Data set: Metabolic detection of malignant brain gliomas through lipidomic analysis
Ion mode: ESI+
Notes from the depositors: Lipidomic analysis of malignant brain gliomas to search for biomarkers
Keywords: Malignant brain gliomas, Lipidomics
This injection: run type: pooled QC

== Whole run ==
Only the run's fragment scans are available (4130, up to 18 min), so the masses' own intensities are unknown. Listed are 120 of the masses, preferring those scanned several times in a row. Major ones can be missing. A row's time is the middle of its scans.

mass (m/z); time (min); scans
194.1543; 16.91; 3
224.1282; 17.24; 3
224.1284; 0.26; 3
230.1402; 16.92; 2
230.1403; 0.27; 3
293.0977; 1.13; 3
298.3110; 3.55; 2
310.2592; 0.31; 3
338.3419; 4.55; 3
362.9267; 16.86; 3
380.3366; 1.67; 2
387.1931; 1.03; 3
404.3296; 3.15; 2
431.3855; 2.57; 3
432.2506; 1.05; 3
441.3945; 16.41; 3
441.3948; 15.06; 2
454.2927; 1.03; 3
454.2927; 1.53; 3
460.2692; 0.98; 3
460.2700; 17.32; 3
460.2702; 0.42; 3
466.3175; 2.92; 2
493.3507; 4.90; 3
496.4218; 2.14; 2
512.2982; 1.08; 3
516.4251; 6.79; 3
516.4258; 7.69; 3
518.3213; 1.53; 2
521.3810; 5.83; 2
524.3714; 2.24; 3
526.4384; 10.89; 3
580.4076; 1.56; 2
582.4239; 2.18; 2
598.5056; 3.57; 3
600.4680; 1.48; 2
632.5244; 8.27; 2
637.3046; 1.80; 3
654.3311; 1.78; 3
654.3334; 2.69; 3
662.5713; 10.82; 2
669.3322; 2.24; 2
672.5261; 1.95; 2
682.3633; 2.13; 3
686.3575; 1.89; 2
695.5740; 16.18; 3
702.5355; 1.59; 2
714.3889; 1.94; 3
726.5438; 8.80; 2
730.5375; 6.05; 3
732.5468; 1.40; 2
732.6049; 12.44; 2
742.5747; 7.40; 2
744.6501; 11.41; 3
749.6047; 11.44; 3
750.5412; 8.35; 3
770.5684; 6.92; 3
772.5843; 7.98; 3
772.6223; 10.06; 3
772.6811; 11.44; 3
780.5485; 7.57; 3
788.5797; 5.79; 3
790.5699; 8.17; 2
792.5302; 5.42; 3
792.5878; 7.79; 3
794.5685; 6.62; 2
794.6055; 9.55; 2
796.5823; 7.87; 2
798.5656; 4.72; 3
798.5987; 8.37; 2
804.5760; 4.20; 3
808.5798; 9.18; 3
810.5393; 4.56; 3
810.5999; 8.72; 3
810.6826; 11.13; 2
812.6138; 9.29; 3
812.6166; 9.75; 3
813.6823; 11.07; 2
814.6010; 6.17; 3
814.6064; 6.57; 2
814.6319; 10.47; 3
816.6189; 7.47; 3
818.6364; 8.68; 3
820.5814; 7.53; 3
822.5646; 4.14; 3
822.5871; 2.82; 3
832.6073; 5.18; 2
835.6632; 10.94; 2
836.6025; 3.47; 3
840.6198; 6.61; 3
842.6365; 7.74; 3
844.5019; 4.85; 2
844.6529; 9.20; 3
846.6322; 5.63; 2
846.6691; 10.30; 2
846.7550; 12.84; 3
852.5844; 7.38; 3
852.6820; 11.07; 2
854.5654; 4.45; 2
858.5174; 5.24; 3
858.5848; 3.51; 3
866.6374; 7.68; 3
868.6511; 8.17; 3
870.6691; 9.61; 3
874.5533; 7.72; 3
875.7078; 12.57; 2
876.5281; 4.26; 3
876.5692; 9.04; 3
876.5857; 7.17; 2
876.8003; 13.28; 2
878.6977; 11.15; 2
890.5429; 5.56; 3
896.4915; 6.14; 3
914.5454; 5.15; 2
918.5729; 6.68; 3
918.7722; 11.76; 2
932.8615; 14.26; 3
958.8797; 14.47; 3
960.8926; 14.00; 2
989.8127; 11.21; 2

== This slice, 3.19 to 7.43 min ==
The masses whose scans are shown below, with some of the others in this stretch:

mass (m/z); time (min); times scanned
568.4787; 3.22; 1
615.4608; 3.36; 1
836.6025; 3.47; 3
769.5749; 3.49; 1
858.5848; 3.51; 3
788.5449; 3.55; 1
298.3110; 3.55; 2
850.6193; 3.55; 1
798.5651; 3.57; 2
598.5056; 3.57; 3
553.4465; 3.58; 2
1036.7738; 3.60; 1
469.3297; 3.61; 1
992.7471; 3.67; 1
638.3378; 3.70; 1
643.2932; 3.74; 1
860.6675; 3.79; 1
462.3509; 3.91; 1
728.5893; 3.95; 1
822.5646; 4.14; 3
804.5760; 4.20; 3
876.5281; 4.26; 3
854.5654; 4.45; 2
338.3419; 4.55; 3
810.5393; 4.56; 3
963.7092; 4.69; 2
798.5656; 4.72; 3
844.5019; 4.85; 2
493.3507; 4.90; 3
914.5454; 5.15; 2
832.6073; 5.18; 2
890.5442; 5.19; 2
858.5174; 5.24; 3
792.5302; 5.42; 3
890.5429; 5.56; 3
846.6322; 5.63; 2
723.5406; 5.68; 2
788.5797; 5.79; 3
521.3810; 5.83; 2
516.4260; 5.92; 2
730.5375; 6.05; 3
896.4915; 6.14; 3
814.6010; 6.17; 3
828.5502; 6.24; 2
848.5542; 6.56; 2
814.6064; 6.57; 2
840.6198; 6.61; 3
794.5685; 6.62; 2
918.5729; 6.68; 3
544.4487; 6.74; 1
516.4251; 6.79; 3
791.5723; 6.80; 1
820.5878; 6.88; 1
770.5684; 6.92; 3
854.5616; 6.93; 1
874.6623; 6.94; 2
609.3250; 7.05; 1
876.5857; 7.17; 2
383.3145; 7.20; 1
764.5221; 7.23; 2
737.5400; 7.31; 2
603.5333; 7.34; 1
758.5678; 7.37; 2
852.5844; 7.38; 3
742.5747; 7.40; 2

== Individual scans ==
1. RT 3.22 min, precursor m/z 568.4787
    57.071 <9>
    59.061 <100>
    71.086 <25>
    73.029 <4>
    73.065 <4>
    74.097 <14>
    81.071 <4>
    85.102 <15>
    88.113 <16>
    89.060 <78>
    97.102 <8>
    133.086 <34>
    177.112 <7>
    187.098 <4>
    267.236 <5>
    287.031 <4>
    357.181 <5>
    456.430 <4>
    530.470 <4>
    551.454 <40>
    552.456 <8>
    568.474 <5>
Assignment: Ion formula probably C30H66NO8+. Estimated probability 0.82.
Peaks:
- m/z 57.071 C4H9+
- m/z 71.086 C5H11+
- m/z 73.029 C3H5O2+
- m/z 73.065 C4H9O+
- m/z 81.071 C6H9+
- m/z 85.102 C6H13+
- m/z 97.102 C7H13+
- m/z 187.098 C9H15O4+
- m/z 551.454 C30H63O8+ (NH3 lost)
- m/z 568.474 precursor

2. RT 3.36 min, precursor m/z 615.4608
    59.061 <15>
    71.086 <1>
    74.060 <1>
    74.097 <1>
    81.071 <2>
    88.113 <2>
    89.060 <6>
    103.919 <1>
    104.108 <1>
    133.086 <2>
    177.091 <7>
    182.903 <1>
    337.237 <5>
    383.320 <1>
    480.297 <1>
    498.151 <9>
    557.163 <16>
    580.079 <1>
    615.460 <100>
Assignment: Ion formula probably C36H64NaO6+. This scan alone may not settle the call.

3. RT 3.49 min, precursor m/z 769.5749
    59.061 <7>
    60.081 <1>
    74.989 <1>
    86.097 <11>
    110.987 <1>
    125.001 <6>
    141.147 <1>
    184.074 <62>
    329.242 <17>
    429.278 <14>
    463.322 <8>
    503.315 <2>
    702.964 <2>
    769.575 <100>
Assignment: Fragments with one fitting formula: 86.097 C5H12N+, 59.061 C2H7N2+.

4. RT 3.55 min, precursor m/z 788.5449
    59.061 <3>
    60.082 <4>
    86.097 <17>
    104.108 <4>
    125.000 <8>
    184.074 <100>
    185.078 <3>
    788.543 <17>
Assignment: Likely the lipid PS 36:2 (C42H78NO10P, [M+H]+). Estimated probability 0.85.
Peaks:
- m/z 86.097 C5H12N+
- m/z 125.000 C2H6O4P+
- m/z 184.074 C5H15NO4P+
- m/z 788.543 precursor

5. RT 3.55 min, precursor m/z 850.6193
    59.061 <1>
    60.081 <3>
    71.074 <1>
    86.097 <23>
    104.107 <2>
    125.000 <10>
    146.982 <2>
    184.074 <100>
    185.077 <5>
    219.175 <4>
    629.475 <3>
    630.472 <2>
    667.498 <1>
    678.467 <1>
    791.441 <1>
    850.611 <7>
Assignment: Ion formula probably C49H87NO8P+.

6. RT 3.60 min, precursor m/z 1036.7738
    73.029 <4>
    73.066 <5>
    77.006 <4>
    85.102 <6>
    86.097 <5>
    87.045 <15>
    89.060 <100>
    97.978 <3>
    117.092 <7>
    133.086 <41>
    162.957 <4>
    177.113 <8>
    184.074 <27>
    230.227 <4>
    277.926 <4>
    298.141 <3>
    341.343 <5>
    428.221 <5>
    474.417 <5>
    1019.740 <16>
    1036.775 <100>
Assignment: C52H110NO18+; most likely C52H106O18 as [M+NH4]+. No structure assigned. Estimated probability 0.79.
Possible structures for C52H106O18 [M+NH4]+ (probability):
- CCCCCCCCCCCCCCCCCCOCCOCCOCCOCCOCCOCCOCCOCCOCCOCCOCCOCCOCCOCCOCCOCCOCCO (48%)
- something else (52%)
Peaks:
- m/z 73.066 C4H9O+
- m/z 85.102 C6H13+
- m/z 87.045 C4H7O2+
- m/z 89.060 C4H9O2+
- m/z 117.092 C6H13O2+
- m/z 133.086 C6H13O3+
- m/z 177.113 C8H17O4+
- m/z 341.343 C22H45O2+
- m/z 474.417 C27H56NO5+
- m/z 1036.775 precursor

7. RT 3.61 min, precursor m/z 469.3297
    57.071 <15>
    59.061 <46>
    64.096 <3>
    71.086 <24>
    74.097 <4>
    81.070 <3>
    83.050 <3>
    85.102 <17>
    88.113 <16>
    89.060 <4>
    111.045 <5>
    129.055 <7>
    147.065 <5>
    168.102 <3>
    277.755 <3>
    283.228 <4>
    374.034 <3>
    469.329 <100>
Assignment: Ion formula probably C28H46NaO4+. This ion alone may not settle the call. Estimated probability 0.66.
Peaks:
- m/z 57.071 C4H9+
- m/z 71.086 C5H11+
- m/z 81.070 C6H9+
- m/z 83.050 C5H7O+
- m/z 85.102 C6H13+
- m/z 111.045 C6H7O2+
- m/z 129.055 C6H9O3+
- m/z 147.065 C6H11O4+
- m/z 283.228 C17H31O3+
- m/z 469.329 precursor

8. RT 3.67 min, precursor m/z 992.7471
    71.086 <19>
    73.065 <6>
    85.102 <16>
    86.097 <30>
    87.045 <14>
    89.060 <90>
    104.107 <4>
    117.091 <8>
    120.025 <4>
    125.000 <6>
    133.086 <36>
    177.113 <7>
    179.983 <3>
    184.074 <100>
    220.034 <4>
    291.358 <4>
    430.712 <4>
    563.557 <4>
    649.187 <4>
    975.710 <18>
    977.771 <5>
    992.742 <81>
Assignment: Fragments with one fitting formula: 89.060 C4H9O2+, 87.045 C4H7O2+, 86.097 C5H12N+, 85.102 C6H13+, 71.086 C5H11+.

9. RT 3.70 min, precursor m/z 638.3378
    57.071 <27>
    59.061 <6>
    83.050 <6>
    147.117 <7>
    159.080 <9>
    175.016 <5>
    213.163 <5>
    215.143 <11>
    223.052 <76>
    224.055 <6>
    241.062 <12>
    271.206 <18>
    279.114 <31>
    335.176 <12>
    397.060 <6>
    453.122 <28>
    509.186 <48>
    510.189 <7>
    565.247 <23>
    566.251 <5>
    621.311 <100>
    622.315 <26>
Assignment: [M+NH4]+ of C33H50O7P2; best candidate, uncertain: CC(C)(C)c1ccc(OP2OCC3(CO2)COP(=O)(Oc2ccc(C(C)(C)C)cc2C(C)(C)C)OC3)c(C(C)(C)C)c1. Estimated probability 0.55.
Possible structures for C33H50O7P2 [M+NH4]+ (probability):
- CC(C)(C)c1ccc(OP2OCC3(CO2)COP(=O)(Oc2ccc(C(C)(C)C)cc2C(C)(C)C)OC3)c(C(C)(C)C)c1 (55%)
- something else (45%)
Peaks:
- m/z 57.071 C4H9+
- m/z 83.050 C5H7O+
- m/z 147.117 C11H15+
- m/z 159.080 C11H11O+
- m/z 175.016 C6H8O4P+
- m/z 213.163 C16H21+
- m/z 215.143 C15H19O+
- m/z 241.062 C11H14O4P+
- m/z 271.206 C19H27O+
- m/z 397.060 C17H19O7P2+
- m/z 453.122 C21H27O7P2+
- m/z 509.186 C25H35O7P2+
- m/z 565.247 C29H43O7P2+ (C4H11N lost)
- m/z 621.311 C33H51O7P2+ (NH3 lost)

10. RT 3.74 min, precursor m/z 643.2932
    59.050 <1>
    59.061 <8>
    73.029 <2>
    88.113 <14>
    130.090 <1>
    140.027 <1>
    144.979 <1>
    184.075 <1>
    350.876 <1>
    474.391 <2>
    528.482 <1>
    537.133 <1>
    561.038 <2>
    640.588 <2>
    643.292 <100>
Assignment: Comes out with scan 9, and together they fit one molecule, C33H50O7P2, as [M+NH4]+ there and [M+Na]+ here. That would make the ion C33H50NaO7P2+.

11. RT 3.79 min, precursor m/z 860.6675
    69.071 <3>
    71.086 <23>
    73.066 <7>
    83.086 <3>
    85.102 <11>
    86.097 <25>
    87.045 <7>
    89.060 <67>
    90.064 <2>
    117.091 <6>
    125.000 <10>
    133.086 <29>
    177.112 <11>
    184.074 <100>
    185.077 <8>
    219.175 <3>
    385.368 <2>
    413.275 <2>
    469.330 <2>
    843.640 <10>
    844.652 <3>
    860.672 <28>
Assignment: Fragments with one fitting formula: 89.060 C4H9O2+, 87.045 C4H7O2+, 86.097 C5H12N+, 85.102 C6H13+, 73.066 C4H9O+, 71.086 C5H11+.

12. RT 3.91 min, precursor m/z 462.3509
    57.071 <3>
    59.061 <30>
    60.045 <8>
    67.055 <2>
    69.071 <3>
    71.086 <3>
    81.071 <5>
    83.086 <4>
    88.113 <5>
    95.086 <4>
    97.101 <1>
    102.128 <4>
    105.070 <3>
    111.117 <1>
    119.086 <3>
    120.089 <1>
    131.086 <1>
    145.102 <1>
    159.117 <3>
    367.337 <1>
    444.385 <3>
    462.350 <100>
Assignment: Formula candidates: C27H48N3OS+, score 0.10. Fragments with one fitting formula: 159.117 C12H15+, 119.086 C9H11+, 105.070 C8H9+, 102.128 C6H16N+, 95.086 C7H11+, 88.113 C5H14N+, 83.086 C6H11+, 81.071 C6H9+, 71.086 C5H11+, 69.071 C5H9+, 67.055 C5H7+, 60.045 C2H6NO+, 59.061 C2H7N2+, 57.071 C4H9+.

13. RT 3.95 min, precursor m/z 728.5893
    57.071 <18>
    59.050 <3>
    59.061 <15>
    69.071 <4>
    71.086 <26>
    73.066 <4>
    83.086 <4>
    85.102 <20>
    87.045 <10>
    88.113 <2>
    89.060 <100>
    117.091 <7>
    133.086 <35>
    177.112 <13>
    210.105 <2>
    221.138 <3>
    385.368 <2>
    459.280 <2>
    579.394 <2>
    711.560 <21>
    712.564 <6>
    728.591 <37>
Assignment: Tentatively CCCCCCCCCCCCCCCCCCOCCOCCOCCOCCOCCOCCOCCOCCOCCOCCO or a related isomer (C38H78O11, [M+NH4]+). Estimated probability 0.67. Likely class: Organooxygen compounds.
Peaks:
- m/z 57.071 C4H9+
- m/z 71.086 C5H11+
- m/z 83.086 C6H11+
- m/z 85.102 C6H13+
- m/z 87.045 C4H7O2+
- m/z 117.091 C6H13O2+
- m/z 728.591 precursor

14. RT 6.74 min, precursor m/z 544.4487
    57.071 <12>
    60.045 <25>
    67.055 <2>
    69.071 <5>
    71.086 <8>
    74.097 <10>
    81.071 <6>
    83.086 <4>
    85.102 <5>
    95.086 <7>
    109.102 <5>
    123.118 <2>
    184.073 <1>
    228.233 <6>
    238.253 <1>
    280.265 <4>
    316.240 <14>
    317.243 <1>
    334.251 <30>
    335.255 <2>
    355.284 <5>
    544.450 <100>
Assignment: Formula candidates: C31H63NO4P+, score 0.85. The first would be C31H62NO4P as [M+H]+. Assuming C31H63NO4P+: assigned ions: 334.251 C17H37NO3P+, 280.265 C18H34NO+, 238.253 C16H32N+, 228.233 C14H30NO+, 184.073 C5H15NO4P+, 123.118 C9H15+, 109.102 C8H13+, 95.086 C7H11+, 85.102 C6H13+, 83.086 C6H11+, 81.071 C6H9+, 74.097 C4H12N+, 71.086 C5H11+, 69.071 C5H9+, 67.055 C5H7+, 60.045 C2H6NO+, 57.071 C4H9+.

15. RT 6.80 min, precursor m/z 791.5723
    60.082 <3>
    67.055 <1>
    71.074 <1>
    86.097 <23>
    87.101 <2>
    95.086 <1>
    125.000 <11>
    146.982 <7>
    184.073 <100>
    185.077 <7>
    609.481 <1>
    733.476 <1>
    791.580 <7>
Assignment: A weak lead: PC O-38:7, C46H80NO7P, [M+H]+. What was isolated is the M+1 isotope of that ion. Estimated probability 0.64.

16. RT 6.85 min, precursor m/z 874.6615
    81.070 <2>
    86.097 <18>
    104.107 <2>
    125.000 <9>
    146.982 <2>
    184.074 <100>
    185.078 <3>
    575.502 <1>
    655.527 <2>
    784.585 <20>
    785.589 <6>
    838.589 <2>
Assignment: C52H93NO7P+; most likely C52H92NO7P as [M+H]+. No structure assigned. This scan alone may not settle the call. Estimated probability 0.81.
Peaks:
- m/z 86.097 C5H12N+
- m/z 125.000 C2H6O4P+
- m/z 184.074 C5H15NO4P+
- m/z 784.585 C48H81O6P+•

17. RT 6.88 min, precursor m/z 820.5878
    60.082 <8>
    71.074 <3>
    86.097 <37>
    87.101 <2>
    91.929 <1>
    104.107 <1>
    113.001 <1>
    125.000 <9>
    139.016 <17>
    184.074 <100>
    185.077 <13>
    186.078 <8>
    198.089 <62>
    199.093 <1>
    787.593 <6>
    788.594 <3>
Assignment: Ion formula probably C47H83NO8P+. Estimated probability 0.76.
Peaks:
- m/z 60.082 C3H10N+
- m/z 86.097 C5H12N+
- m/z 125.000 C2H6O4P+
- m/z 139.016 C3H8O4P+
- m/z 184.074 C5H15NO4P+
- m/z 198.089 C6H17NO4P+

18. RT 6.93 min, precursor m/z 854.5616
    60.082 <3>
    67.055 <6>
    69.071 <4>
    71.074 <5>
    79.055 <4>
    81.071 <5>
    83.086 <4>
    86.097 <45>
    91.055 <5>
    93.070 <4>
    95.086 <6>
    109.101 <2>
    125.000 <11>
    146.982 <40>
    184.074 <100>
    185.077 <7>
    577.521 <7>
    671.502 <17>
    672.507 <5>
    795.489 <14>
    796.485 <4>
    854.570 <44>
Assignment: Ion formula probably C48H82NNaO8P+. This ion alone may not settle the call. Estimated probability 0.66.
Peaks:
- m/z 67.055 C5H7+
- m/z 79.055 C6H7+
- m/z 81.071 C6H9+
- m/z 86.097 C5H12N+
- m/z 91.055 C7H7+
- m/z 95.086 C7H11+
- m/z 146.982 C2H5NaO4P+
- m/z 854.570 precursor

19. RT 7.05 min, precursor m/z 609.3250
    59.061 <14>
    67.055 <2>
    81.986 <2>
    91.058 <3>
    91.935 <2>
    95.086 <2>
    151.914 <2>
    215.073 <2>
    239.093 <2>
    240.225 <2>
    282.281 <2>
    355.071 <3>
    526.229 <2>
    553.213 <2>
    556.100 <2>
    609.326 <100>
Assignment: Fragments with one fitting formula: 95.086 C7H11+, 67.055 C5H7+, 59.061 C2H7N2+.

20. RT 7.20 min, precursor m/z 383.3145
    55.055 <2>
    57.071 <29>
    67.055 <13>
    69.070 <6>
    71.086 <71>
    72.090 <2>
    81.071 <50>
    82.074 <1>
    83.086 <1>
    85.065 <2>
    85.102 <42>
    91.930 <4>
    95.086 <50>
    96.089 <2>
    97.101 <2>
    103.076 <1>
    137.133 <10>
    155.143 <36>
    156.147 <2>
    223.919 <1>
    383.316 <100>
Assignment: C23H43O4+; most likely C23H44O5 as [M+H-H2O]+. No structure assigned. Estimated probability 0.72.
Peaks:
- m/z 57.071 C4H9+
- m/z 67.055 C5H7+
- m/z 69.070 C5H9+
- m/z 71.086 C5H11+
- m/z 81.071 C6H9+
- m/z 85.102 C6H13+
- m/z 95.086 C7H11+
- m/z 137.133 C10H17+
- m/z 155.143 C10H19O+
- m/z 383.316 precursor

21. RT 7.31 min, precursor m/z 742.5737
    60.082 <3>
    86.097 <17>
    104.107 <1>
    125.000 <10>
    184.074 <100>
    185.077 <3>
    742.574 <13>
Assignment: ether phosphatidylcholine; PC O-34:3; C42H80NO7P; [M+H]+.
Peaks:
- m/z 86.097 C5H12N+
- m/z 125.000 C2H6O4P+
- m/z 184.074 C5H15NO4P+
- m/z 742.574 precursor

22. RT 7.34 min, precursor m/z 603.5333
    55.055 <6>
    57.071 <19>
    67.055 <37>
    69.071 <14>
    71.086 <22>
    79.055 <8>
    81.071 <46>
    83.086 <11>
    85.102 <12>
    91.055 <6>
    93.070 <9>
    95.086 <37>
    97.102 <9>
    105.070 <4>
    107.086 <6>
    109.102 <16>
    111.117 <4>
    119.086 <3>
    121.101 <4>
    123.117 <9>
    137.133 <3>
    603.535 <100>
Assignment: C39H71O4+; most likely C39H72O5 as [M+H-H2O]+. No structure assigned. Estimated probability 0.92. Likely class: Glycerolipids.
Peaks:
- m/z 55.055 C4H7+
- m/z 57.071 C4H9+
- m/z 67.055 C5H7+
- m/z 69.071 C5H9+
- m/z 71.086 C5H11+
- m/z 79.055 C6H7+
- m/z 81.071 C6H9+
- m/z 83.086 C6H11+
- m/z 85.102 C6H13+
- m/z 91.055 C7H7+
- m/z 93.070 C7H9+
- m/z 95.086 C7H11+
- m/z 97.102 C7H13+
- m/z 105.070 C8H9+
- m/z 107.086 C8H11+
- m/z 109.102 C8H13+
- m/z 111.117 C8H15+
- m/z 119.086 C9H11+
- m/z 121.101 C9H13+
- m/z 123.117 C9H15+
- m/z 137.133 C10H17+
- m/z 603.535 precursor

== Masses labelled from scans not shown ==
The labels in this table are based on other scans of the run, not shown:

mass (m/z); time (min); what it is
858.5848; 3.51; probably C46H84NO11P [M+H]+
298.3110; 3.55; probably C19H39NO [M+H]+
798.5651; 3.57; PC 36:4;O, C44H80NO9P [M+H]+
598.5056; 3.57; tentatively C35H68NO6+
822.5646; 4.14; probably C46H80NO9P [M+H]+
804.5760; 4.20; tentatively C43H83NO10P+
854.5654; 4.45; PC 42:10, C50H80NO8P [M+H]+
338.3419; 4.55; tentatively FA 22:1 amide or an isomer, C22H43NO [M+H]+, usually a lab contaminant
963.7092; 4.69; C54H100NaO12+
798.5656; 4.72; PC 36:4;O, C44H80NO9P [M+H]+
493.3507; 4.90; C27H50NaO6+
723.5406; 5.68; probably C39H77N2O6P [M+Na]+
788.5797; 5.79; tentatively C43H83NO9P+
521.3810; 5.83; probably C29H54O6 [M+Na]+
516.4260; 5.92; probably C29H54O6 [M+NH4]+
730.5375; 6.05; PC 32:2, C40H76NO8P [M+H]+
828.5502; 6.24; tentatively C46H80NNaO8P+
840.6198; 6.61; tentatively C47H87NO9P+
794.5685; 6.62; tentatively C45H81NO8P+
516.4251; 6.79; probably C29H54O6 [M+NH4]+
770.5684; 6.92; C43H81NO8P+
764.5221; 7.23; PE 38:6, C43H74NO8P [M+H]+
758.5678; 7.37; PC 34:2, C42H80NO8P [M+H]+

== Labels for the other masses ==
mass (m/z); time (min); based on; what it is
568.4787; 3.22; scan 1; tentatively C30H66NO8+
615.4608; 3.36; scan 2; tentatively C36H64NaO6+
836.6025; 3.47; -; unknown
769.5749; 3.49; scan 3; unknown
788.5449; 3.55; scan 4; likely PS 36:2, C42H78NO10P [M+H]+
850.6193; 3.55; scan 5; perhaps an isotope peak of C49H87NO8P+
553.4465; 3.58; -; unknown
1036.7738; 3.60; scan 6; probably C52H106O18 [M+NH4]+
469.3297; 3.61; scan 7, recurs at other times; tentatively C28H46NaO4+ (perhaps background, or a peak's tail)
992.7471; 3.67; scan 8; unknown
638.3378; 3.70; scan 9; tentatively CC(C)(C)c1ccc(OP2OCC3(CO2)COP(=O)(Oc2ccc(C(C)(C)C)cc2C(C)(C)C)OC3)c(C(C)(C)C)c1, C33H50O7P2 [M+NH4]+, usually a lab contaminant
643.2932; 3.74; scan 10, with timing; probably [M+Na]+ of the molecule that gives 638.3378 (C33H50O7P2), usually a lab contaminant
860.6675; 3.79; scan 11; unknown
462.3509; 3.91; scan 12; unknown
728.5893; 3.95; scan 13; tentatively CCCCCCCCCCCCCCCCCCOCCOCCOCCOCCOCCOCCOCCOCCOCCOCCO or an isomer, C38H78O11 [M+NH4]+, usually a lab contaminant
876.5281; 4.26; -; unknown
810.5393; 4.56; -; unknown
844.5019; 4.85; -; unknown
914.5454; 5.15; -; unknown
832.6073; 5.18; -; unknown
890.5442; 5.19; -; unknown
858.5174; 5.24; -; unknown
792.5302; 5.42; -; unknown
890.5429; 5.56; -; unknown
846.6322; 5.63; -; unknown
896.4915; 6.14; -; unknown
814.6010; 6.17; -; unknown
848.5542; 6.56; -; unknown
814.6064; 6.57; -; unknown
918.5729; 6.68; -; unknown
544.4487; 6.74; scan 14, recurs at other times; unknown (perhaps background, or a peak's tail)
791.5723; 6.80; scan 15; perhaps an isotope peak of C46H81NO7P+
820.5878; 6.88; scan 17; tentatively C47H83NO8P+
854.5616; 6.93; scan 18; tentatively C48H82NNaO8P+
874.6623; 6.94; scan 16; probably C52H92NO7P [M+H]+
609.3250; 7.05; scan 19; unknown
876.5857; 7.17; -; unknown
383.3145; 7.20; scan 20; probably C23H44O5 [M+H-H2O]+
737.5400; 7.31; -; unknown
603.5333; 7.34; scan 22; probably C39H72O5 [M+H-H2O]+
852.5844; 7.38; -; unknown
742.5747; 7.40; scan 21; PC O-34:3, C42H80NO7P [M+H]+

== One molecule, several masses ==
- At 3.70 min, 2 masses probably come from one molecule, tentatively CC(C)(C)c1ccc(OP2OCC3(CO2)COP(=O)(Oc2ccc(C(C)(C)C)cc2C(C)(C)C)OC3)c(C(C)(C)C)c1 (C33H50O7P2), usually a lab contaminant: 638.3378 [M+NH4]+ and 643.2932 [M+Na]+.